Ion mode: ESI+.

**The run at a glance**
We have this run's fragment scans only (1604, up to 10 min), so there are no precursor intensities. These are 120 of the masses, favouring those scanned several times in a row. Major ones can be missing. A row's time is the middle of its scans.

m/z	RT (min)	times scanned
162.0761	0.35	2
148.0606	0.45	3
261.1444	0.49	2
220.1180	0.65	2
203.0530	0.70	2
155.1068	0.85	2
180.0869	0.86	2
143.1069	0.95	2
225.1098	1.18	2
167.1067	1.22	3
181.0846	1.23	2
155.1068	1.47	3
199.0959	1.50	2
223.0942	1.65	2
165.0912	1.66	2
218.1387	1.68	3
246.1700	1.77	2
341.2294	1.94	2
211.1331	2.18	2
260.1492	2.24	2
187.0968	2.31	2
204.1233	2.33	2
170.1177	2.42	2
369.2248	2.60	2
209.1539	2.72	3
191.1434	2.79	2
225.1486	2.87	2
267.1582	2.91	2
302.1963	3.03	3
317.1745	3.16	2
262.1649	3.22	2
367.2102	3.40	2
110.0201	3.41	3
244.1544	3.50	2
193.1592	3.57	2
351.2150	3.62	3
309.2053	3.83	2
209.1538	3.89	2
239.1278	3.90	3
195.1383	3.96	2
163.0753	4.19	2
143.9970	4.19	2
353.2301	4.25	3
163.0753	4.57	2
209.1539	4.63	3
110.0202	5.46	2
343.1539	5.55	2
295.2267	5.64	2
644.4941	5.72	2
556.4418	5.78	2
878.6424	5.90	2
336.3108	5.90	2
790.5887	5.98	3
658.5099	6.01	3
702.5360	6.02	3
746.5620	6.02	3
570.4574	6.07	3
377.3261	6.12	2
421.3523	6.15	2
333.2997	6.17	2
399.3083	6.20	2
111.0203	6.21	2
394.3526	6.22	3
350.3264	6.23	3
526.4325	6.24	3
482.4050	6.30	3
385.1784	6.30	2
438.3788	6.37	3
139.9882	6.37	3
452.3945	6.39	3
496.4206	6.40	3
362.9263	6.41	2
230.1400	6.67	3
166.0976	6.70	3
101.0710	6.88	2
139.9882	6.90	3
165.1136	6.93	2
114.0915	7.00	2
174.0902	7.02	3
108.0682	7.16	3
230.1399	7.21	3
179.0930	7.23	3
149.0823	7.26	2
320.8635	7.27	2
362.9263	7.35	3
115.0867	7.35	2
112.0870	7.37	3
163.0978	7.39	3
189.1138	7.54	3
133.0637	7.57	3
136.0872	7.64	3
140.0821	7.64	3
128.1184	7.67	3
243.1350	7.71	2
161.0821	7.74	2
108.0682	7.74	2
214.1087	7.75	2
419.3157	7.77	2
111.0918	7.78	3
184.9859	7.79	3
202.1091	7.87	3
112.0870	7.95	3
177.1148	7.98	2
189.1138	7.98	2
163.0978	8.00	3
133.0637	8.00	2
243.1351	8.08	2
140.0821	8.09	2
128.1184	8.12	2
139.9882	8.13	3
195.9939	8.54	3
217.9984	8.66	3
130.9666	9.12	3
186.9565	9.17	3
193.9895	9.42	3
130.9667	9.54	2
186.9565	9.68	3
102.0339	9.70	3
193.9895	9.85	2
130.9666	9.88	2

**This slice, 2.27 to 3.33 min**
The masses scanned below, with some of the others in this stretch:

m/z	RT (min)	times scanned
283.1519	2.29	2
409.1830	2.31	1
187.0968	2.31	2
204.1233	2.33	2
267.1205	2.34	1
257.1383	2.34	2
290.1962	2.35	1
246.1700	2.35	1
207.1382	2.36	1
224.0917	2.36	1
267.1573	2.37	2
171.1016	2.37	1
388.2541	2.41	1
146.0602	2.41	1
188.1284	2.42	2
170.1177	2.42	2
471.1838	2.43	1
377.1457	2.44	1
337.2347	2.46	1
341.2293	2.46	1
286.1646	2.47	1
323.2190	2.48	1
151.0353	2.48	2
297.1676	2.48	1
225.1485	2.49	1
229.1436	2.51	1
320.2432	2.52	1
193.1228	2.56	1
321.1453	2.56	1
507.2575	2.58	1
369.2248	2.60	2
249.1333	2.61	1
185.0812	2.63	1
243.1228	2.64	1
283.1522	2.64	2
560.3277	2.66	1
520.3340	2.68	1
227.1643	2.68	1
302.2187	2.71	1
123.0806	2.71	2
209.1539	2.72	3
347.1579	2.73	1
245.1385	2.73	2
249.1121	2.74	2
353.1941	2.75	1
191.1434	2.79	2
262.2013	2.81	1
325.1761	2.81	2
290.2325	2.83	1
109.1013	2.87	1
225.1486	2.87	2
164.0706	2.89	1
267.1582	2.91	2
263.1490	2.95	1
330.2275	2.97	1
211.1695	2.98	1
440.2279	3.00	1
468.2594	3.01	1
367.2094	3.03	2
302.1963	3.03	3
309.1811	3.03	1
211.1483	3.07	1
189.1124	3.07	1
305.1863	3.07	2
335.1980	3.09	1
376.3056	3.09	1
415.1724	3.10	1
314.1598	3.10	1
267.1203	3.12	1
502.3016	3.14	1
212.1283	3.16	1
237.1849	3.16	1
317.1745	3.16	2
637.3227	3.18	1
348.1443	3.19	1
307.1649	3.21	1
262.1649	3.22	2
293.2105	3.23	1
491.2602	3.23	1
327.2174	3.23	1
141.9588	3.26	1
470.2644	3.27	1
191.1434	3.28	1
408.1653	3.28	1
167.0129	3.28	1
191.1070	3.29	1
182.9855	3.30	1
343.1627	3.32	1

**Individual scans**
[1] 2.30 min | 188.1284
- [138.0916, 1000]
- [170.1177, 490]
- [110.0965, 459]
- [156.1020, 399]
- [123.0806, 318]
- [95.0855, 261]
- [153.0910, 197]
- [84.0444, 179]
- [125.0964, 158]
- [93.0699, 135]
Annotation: C9H18NO3+; most likely C9H17NO3 as [M+H]+. No structure assigned.
Peak assignments:
84.0444: C4H6NO+
93.0699: C7H9+
95.0855: C7H11+
110.0965: C7H12N+
123.0806: C8H11O+
125.0964: C8H13O+
138.0916: C8H12NO+
153.0910: C9H13O2+
156.1020: C8H14NO2+
170.1177: C9H16NO2+

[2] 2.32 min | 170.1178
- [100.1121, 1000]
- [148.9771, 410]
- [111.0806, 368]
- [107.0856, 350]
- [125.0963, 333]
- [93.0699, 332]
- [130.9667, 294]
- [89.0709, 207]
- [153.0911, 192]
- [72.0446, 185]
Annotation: Appears at about the same time as scan 1, and the two masses fit one molecule, C9H17NO3, as [M+H]+ there and [M+H-H2O]+ here. That would make the ion C9H16NO2+.
Peak assignments:
72.0446: C3H6NO+
93.0699: C7H9+
100.1121: C6H14N+
107.0856: C8H11+
111.0806: C7H11O+
125.0963: C8H13O+
153.0911: C9H13O2+

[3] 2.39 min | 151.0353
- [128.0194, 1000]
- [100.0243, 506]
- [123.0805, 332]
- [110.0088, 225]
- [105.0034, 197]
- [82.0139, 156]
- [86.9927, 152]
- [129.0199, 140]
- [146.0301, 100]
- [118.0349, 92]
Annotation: Probably not a sample metabolite as such: magnesium adduct ion, MgC5H7N2O2+.

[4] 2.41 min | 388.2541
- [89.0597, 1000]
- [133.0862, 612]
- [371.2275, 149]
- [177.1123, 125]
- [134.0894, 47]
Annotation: [M+NH4]+ of C16H34O9, probably Octaethylene glycol, OCCOCCOCCOCCOCCOCCOCCOCCO. Class: Organooxygen compounds.
Ranked candidates for C16H34O9 [M+NH4]+:
Octaethylene glycol, OCCOCCOCCOCCOCCOCCOCCOCCO (90%)
other (10%)
Peak assignments:
89.0597: C4H9O2+ (piece *CCOCCO)
133.0862: C6H13O3+ (piece *CCOCCOCCO)
177.1123: C8H17O4+ (piece *CCOCCOCCOCCO)
371.2275: C16H35O9+

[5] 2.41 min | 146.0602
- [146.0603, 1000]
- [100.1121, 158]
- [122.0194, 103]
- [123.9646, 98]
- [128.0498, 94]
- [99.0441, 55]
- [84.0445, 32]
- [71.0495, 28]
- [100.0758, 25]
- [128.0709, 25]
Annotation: Best ion formula, uncertain: C9H8NO+.

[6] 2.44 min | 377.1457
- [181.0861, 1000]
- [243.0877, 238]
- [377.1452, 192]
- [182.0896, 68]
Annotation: [M+H]+ of C17H20N4O6, probably Riboflavin, Cc1cc2nc3c(=O)[nH]c(=O)nc-3n(CC(O)C(O)C(O)CO)c2cc1C.
Ranked candidates for C17H20N4O6 [M+H]+:
Riboflavin, Cc1cc2nc3c(=O)[nH]c(=O)nc-3n(CC(O)C(O)C(O)CO)c2cc1C (70%)
Cc1cc2nc3[nH]c(=O)n(CC(O)C(O)C(O)CO)c(=O)c3nc2cc1C (11%)
Cc1cc2nc(-c3nnco3)c(=O)n(CC(O)C(O)C(O)CO)c2cc1C (7%)
Cc1cccc2c1nc1c(=O)n(C)c(=O)nc-1n2CC(O)C(O)C(O)CO (4%)
other (8%)
Peak assignments:
181.0861: C10H13O3+
243.0877: C12H11N4O2+ (piece *n1c2nc(=O)[nH]c(=O)c-2nc2cc(C)c(C)cc21)
377.1452: precursor

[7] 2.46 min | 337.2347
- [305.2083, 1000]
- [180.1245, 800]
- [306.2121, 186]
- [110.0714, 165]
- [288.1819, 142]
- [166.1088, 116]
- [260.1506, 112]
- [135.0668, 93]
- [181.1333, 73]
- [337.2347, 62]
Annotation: Formula candidates: C16H29N6O2+ 0.20. Mass differences fit CH4O to 305.2083. Low-mass fragments fit 166.1088 C7H12N5+, 135.0668 C6H7N4+, 110.0714 C5H8N3+. Commonly read as 110.0714 (histidine immonium), though other structures fit.

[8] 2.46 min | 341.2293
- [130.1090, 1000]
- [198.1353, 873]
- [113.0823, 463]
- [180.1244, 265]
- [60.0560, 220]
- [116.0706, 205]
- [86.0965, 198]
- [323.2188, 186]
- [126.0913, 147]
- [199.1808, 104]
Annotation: Best ion formula, uncertain: C15H29N6O3+.
Peak assignments:
86.0965: C5H12N+
113.0823: C4H9N4+
116.0706: C5H10NO2+
126.0913: C7H12NO+
180.1244: C8H14N5+
198.1353: C8H16N5O+
199.1808: C11H23N2O+
323.2188: C15H27N6O2+

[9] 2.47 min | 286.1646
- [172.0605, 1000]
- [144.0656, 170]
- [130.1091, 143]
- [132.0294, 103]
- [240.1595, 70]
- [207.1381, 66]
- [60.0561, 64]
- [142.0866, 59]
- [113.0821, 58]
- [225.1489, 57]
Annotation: C14H24NO5+; most likely C14H23NO5 as [M+H]+. No structure assigned. This scan alone may not settle the call.
Peak assignments:
132.0294: C4H6NO4+
142.0866: C7H12NO2+
144.0656: C6H10NO3+
172.0605: C7H10NO4+
207.1381: C13H19O2+
225.1489: C13H21O3+
240.1595: C13H22NO3+

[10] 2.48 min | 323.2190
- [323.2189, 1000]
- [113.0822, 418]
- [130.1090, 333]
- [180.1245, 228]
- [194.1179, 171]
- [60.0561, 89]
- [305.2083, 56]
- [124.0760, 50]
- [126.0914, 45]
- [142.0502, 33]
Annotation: Formula candidates: C15H27N6O2+ 0.82. Top candidate: [M+H]+ of C15H26N6O2. Assuming C15H27N6O2+: fragments: 305.2083 C15H25N6O+, 194.1179 C11H16NO2+, 180.1245 C8H14N5+, 126.0914 C7H12NO+, 124.0760 C7H10NO+, 113.0822 C4H9N4+. Mass differences fit H2O to 305.2083.

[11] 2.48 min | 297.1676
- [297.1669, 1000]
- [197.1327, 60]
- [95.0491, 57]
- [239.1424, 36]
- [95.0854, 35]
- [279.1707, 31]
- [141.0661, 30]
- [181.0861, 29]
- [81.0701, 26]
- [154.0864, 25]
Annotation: Best ion formula, uncertain: C14H26NaO5+. The call may need more than this one scan.

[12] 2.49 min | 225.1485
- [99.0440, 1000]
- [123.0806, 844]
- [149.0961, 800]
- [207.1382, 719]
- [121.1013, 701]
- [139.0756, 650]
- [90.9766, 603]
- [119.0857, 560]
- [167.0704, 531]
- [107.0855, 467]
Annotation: Ion formula C13H21O3+; adduct and structure open.
Peak assignments:
99.0440: C5H7O2+
107.0855: C8H11+
119.0857: C9H11+
121.1013: C9H13+
123.0806: C8H11O+
139.0756: C8H11O2+
149.0961: C10H13O+
167.0704: C9H11O3+
207.1382: C13H19O2+

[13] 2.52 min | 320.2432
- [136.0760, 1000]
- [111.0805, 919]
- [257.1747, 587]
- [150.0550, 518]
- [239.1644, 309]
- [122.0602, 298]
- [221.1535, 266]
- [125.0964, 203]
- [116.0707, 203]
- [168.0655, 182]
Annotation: Best ion formula, uncertain: C16H34NO5+.
Peak assignments:
111.0805: C7H11O+
125.0964: C8H13O+
221.1535: C14H21O2+
239.1644: C14H23O3+
257.1747: C14H25O4+

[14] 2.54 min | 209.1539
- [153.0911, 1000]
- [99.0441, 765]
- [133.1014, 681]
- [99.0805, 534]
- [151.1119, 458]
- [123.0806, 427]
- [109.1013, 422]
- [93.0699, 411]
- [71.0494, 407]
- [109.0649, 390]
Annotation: Ion formula C13H21O2+; adduct and structure open.
Peak assignments:
71.0494: C4H7O+
93.0699: C7H9+
99.0441: C5H7O2+
99.0805: C6H11O+
109.0649: C7H9O+
109.1013: C8H13+
123.0806: C8H11O+
133.1014: C10H13+
151.1119: C10H15O+
153.0911: C9H13O2+

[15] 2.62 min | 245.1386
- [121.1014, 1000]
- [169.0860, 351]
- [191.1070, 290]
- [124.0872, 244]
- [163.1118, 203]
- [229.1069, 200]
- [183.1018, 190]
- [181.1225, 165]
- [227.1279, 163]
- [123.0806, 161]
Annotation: C12H21O5+; most likely C12H20O5 as [M+H]+. No structure assigned.
Peak assignments:
121.1014: C9H13+
123.0806: C8H11O+
163.1118: C11H15O+
169.0860: C9H13O3+
181.1225: C11H17O2+
183.1018: C10H15O3+
191.1070: C12H15O2+
227.1279: C12H19O4+
229.1069: C11H17O5+

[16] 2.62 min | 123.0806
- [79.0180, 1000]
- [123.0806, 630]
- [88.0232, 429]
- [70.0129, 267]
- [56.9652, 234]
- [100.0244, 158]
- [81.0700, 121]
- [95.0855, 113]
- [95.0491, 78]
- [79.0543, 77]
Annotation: C8H11O+; most likely C8H10O as [M+H]+. No structure assigned.
Peak assignments:
79.0180: C5H3O+
79.0543: C6H7+
81.0700: C6H9+
95.0491: C6H7O+
95.0855: C7H11+
123.0806: precursor

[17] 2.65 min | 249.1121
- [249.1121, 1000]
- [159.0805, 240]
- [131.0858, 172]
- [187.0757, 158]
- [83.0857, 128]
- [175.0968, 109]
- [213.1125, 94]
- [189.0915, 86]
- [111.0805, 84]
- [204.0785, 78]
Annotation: Ion formula C14H17O4+; adduct and structure open.
Peak assignments:
83.0857: C6H11+
111.0805: C7H11O+
131.0858: C10H11+
159.0805: C11H11O+
187.0757: C12H11O2+
189.0915: C12H13O2+
204.0785: C12H12O3+•
249.1121: precursor

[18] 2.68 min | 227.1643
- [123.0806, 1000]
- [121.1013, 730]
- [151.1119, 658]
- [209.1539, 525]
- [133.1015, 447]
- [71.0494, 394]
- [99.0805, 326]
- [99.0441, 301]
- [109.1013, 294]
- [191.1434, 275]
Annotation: Level 3: related to the [M+H]+ ion of 7-methylidene-10-oxo-4-propan-2-ylundec-5-enoic acid, C=C(C=CC(CCC(=O)O)C(C)C)CCC(C)=O, with -C2H2 (-26.0157 Da). That gives C13H22O3 ([M+H]+). The formula is firmer than the structure.
Peak assignments:
71.0494: C4H7O+
99.0441: C5H7O2+
109.1013: C8H13+
121.1013: C9H13+
123.0806: C8H11O+
133.1015: C10H13+
151.1119: C10H15O+
191.1434: C13H19O+
209.1539: C13H21O2+

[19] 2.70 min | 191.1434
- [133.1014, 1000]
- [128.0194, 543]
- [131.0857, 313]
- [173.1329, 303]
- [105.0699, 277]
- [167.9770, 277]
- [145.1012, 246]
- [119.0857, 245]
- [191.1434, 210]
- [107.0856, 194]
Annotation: Ion formula C13H19O+; adduct and structure open.
Peak assignments:
105.0699: C8H9+
107.0856: C8H11+
119.0857: C9H11+
131.0857: C10H11+
133.1014: C10H13+
145.1012: C11H13+
173.1329: C13H17+
191.1434: precursor

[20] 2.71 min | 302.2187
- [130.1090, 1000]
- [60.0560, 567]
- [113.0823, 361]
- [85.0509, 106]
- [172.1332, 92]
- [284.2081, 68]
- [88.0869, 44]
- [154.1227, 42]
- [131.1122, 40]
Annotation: Formula candidates: C13H28N5O3+ 0.88. Top candidate: [M+H]+ of C13H27N5O3. Assuming C13H28N5O3+: peaks explained: 284.2081 C13H26N5O2+, 172.1332 C9H18NO2+, 154.1227 C9H16NO+, 113.0823 C4H9N4+, 88.0869 C3H10N3+.

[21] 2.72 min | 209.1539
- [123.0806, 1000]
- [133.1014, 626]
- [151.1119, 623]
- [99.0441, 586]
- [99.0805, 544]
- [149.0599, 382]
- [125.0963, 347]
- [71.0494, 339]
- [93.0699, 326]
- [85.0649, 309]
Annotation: Comes out with scan 18, and together they fit one molecule, C13H22O3, as [M+H]+ there and [M+H-H2O]+ here. So this ion is probably C13H21O2+.
Peak assignments:
71.0494: C4H7O+
85.0649: C5H9O+
93.0699: C7H9+
99.0441: C5H7O2+
99.0805: C6H11O+
123.0806: C8H11O+
125.0963: C8H13O+
133.1014: C10H13+
151.1119: C10H15O+

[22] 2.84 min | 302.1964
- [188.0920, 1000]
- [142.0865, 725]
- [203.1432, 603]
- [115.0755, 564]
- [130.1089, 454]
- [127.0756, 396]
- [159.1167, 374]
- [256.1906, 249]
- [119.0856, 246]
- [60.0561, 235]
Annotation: Ion formula C15H28NO5+; adduct and structure open.
Peak assignments:
115.0755: C6H11O2+
119.0856: C9H11+
127.0756: C7H11O2+
142.0865: C7H12NO2+
159.1167: C12H15+
188.0920: C8H14NO4+
203.1432: C14H19O+
256.1906: C14H26NO3+

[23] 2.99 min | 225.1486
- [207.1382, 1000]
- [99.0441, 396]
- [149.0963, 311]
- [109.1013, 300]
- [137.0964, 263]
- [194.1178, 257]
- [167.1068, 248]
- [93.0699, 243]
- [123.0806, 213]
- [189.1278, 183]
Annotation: C13H21O3+; most likely C13H20O3 as [M+H]+. No structure assigned.
Peak assignments:
93.0699: C7H9+
99.0441: C5H7O2+
109.1013: C8H13+
123.0806: C8H11O+
137.0964: C9H13O+
149.0963: C10H13O+
167.1068: C10H15O2+
189.1278: C13H17O+
207.1382: C13H19O2+

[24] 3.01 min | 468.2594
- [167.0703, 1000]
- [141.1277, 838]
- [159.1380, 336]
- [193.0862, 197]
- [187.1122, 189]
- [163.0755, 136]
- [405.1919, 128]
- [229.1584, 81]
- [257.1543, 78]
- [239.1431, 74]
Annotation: Best ion formula, uncertain: C24H38NO8+.
Peak assignments:
141.1277: C9H17O+
159.1380: C9H19O2+
163.0755: C10H11O2+
167.0703: C9H11O3+
187.1122: C13H15O+
193.0862: C11H13O3+
229.1584: C16H21O+
239.1431: C17H19O+
257.1543: C17H21O2+
405.1919: C22H29O7+

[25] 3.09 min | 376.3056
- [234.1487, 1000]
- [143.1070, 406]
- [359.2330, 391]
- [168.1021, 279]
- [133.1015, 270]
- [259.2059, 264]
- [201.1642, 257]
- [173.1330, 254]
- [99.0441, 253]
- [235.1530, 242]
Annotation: Best ion formula, uncertain: C20H42NO5+. The call may need more than this one scan.
Peak assignments:
99.0441: C5H7O2+
133.1015: C10H13+
143.1070: C8H15O2+
168.1021: C9H14NO2+
173.1330: C13H17+
201.1642: C15H21+
259.2059: C18H27O+

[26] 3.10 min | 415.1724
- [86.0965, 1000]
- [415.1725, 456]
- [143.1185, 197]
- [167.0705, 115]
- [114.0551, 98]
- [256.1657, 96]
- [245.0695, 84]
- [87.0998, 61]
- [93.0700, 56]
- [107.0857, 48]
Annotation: Formula candidates: C19H23N6O5+ 0.12. Low-mass fragments fit 167.0705 C9H11O3+, 143.1185 C7H15N2O+, 114.0551 C5H8NO2+, 93.0700 C7H9+, 86.0965 C5H12N+. Commonly read as 86.0965 (leucine or isoleucine immonium), though other structures fit.

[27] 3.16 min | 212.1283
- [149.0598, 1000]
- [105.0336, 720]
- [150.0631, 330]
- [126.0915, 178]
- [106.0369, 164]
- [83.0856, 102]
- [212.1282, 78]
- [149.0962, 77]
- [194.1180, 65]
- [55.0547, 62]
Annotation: [M+NH4]+ of C11H14O3, probably 2-ethoxyethyl benzoate, CCOCCOC(=O)c1ccccc1.
Ranked candidates for C11H14O3 [M+NH4]+:
2-ethoxyethyl benzoate, CCOCCOC(=O)c1ccccc1 (74%)
2-ethoxy-2-phenyl-1,3-dioxolane, CCOC1(c2ccccc2)OCCO1 (6%)
other (20%)
Peak assignments:
55.0547: C4H7+
83.0856: C6H11+
105.0336: C7H5O+ benzoyl
149.0598: C9H9O2+ (piece *CCOC(=O)c1ccccc1)
149.0962: C10H13O+
194.1180: C11H16NO2+
212.1282: precursor

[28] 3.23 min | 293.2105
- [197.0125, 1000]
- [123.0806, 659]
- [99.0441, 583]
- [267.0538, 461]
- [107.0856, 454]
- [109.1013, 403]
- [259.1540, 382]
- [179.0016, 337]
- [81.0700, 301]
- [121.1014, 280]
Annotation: Ion formula C18H29O3+; adduct and structure open.
Peak assignments:
81.0700: C6H9+
99.0441: C5H7O2+
107.0856: C8H11+
109.1013: C8H13+
121.1014: C9H13+
123.0806: C8H11O+

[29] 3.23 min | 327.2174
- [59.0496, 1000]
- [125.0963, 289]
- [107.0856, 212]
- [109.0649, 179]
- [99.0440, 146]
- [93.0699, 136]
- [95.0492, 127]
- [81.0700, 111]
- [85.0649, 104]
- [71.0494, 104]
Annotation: C18H31O5+; most likely C18H30O5 as [M+H]+. No structure assigned.
Peak assignments:
59.0496: C3H7O+
71.0494: C4H7O+
81.0700: C6H9+
85.0649: C5H9O+
93.0699: C7H9+
95.0492: C6H7O+
99.0440: C5H7O2+
107.0856: C8H11+
109.0649: C7H9O+
125.0963: C8H13O+

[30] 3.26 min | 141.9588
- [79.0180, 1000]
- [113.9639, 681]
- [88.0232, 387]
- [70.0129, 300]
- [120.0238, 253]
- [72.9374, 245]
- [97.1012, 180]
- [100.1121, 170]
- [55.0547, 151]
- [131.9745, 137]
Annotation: Probably not a sample metabolite as such: iron adduct ion, FeC3H4NO2+.

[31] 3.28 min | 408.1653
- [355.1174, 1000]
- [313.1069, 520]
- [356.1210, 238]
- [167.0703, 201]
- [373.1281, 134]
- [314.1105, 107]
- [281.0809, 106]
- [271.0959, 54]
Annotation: Tentatively COc1cc(CCC(=O)O)cc(-c2cc(CCC(=O)O)cc(OC)c2O)c1O (C20H22O8, [M+NH4]+). Class: Phenylpropanoic acids.
Ranked candidates for C20H22O8 [M+NH4]+:
COc1cc(CCC(=O)O)cc(-c2cc(CCC(=O)O)cc(OC)c2O)c1O (62%)
other (38%)
Peak assignments:
167.0703: C9H11O3+
271.0959: C16H15O4+
281.0809: C17H13O4+
313.1069: C18H17O5+
355.1174: C20H19O6+
373.1281: C20H21O7+

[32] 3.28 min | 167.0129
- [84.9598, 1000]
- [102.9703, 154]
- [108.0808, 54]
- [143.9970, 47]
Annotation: Reads as inorganic or metal-containing ion.

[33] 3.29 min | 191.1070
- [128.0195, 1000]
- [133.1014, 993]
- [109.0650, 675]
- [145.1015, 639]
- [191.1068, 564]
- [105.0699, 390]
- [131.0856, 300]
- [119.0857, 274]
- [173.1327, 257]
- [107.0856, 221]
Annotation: Ion formula C12H15O2+; adduct and structure open.
Peak assignments:
105.0699: C8H9+
107.0856: C8H11+
109.0650: C7H9O+
119.0857: C9H11+
131.0856: C10H11+
133.1014: C10H13+
145.1015: C11H13+
191.1068: precursor

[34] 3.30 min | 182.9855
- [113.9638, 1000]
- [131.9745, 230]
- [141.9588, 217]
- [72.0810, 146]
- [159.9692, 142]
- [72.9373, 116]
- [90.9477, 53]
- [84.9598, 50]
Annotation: Reads as inorganic or metal-containing ion.

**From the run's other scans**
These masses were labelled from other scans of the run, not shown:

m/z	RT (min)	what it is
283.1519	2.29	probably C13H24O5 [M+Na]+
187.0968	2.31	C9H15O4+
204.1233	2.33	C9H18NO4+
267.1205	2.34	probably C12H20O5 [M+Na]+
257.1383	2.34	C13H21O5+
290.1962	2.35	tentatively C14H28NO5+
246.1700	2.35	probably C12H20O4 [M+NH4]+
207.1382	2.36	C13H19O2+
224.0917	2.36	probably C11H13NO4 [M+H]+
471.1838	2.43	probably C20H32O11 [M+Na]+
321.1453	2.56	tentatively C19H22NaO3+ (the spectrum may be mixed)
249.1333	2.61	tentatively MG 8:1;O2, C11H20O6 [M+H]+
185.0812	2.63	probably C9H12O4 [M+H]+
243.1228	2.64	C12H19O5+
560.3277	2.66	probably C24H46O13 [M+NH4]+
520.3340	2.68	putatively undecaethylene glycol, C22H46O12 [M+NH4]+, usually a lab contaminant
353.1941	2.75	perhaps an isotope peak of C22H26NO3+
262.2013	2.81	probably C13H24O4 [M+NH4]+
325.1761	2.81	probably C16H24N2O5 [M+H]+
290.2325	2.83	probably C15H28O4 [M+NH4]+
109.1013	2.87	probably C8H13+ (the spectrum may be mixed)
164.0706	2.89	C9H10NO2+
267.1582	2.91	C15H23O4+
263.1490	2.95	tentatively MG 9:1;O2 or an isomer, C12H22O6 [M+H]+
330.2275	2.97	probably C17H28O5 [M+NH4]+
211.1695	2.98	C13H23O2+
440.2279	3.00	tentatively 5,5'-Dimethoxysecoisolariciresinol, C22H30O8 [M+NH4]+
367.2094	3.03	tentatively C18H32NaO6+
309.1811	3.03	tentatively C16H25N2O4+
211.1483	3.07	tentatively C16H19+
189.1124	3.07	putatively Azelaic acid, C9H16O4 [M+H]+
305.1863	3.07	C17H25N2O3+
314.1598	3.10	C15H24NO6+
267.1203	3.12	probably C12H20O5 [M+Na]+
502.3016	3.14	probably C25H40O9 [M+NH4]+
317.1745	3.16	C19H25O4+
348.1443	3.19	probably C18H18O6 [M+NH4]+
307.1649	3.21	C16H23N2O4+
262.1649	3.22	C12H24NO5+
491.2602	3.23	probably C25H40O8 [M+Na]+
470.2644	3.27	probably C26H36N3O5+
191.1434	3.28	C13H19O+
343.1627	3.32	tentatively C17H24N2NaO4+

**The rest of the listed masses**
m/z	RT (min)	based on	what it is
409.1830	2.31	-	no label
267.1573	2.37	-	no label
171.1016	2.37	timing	probably [M+H-NH3]+ of the molecule that gives 188.1284 (C9H17NO3)
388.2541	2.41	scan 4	likely Octaethylene glycol, C16H34O9 [M+NH4]+, usually a lab contaminant
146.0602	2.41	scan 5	tentatively C9H8NO+
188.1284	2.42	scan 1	probably C9H17NO3 [M+H]+
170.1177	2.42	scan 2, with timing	probably [M+H-H2O]+ of the molecule that gives 188.1284 (C9H17NO3)
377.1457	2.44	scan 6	likely Riboflavin, C17H20N4O6 [M+H]+
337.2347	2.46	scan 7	no label
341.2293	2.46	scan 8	tentatively C15H29N6O3+
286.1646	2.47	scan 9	probably C14H23NO5 [M+H]+
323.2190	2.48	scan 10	no label
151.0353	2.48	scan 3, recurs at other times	probably a magnesium adduct ion (perhaps background, or a peak's tail)
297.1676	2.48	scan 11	tentatively C14H26NaO5+
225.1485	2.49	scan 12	C13H21O3+
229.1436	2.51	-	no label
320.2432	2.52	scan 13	tentatively C16H34NO5+
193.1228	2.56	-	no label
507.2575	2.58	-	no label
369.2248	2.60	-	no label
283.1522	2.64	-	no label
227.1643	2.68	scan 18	probably C13H22O3 [M+H]+
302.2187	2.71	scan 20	no label
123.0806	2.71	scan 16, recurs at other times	probably C8H10O [M+H]+ (perhaps background, or a peak's tail)
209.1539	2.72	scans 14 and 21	C13H21O2+
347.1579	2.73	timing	probably [M+Na]+ of the molecule that gives 325.1761 (C16H24N2O5)
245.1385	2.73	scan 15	probably C12H20O5 [M+H]+
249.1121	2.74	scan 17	C14H17O4+
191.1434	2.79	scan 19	C13H19O+
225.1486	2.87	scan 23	probably C13H20O3 [M+H]+
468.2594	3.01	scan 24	tentatively C24H38NO8+
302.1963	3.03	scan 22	C15H28NO5+
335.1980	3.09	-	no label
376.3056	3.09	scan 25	tentatively C20H42NO5+
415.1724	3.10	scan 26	no label
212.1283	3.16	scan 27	likely 2-ethoxyethyl benzoate, C11H14O3 [M+NH4]+, usually a lab contaminant
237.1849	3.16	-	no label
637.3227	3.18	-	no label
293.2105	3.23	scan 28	C18H29O3+
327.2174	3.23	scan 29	probably C18H30O5 [M+H]+
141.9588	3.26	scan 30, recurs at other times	probably an iron adduct ion (perhaps background, or a peak's tail)
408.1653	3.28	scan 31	tentatively COc1cc(CCC(=O)O)cc(-c2cc(CCC(=O)O)cc(OC)c2O)c1O, C20H22O8 [M+NH4]+
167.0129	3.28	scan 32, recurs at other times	probably an inorganic or metal-containing ion (perhaps background, or a peak's tail)
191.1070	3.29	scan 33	C12H15O2+
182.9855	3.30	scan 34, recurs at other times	probably an inorganic or metal-containing ion (perhaps background, or a peak's tail)

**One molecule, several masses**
- At 2.42 min, 3 masses probably come from one molecule, C9H17NO3: 188.1284 [M+H]+, 170.1177 [M+H-H2O]+ and 171.1016 [M+H-NH3]+.
- At 2.81 min, 2 masses probably come from one molecule, C16H24N2O5: 325.1761 [M+H]+ and 347.1579 [M+Na]+.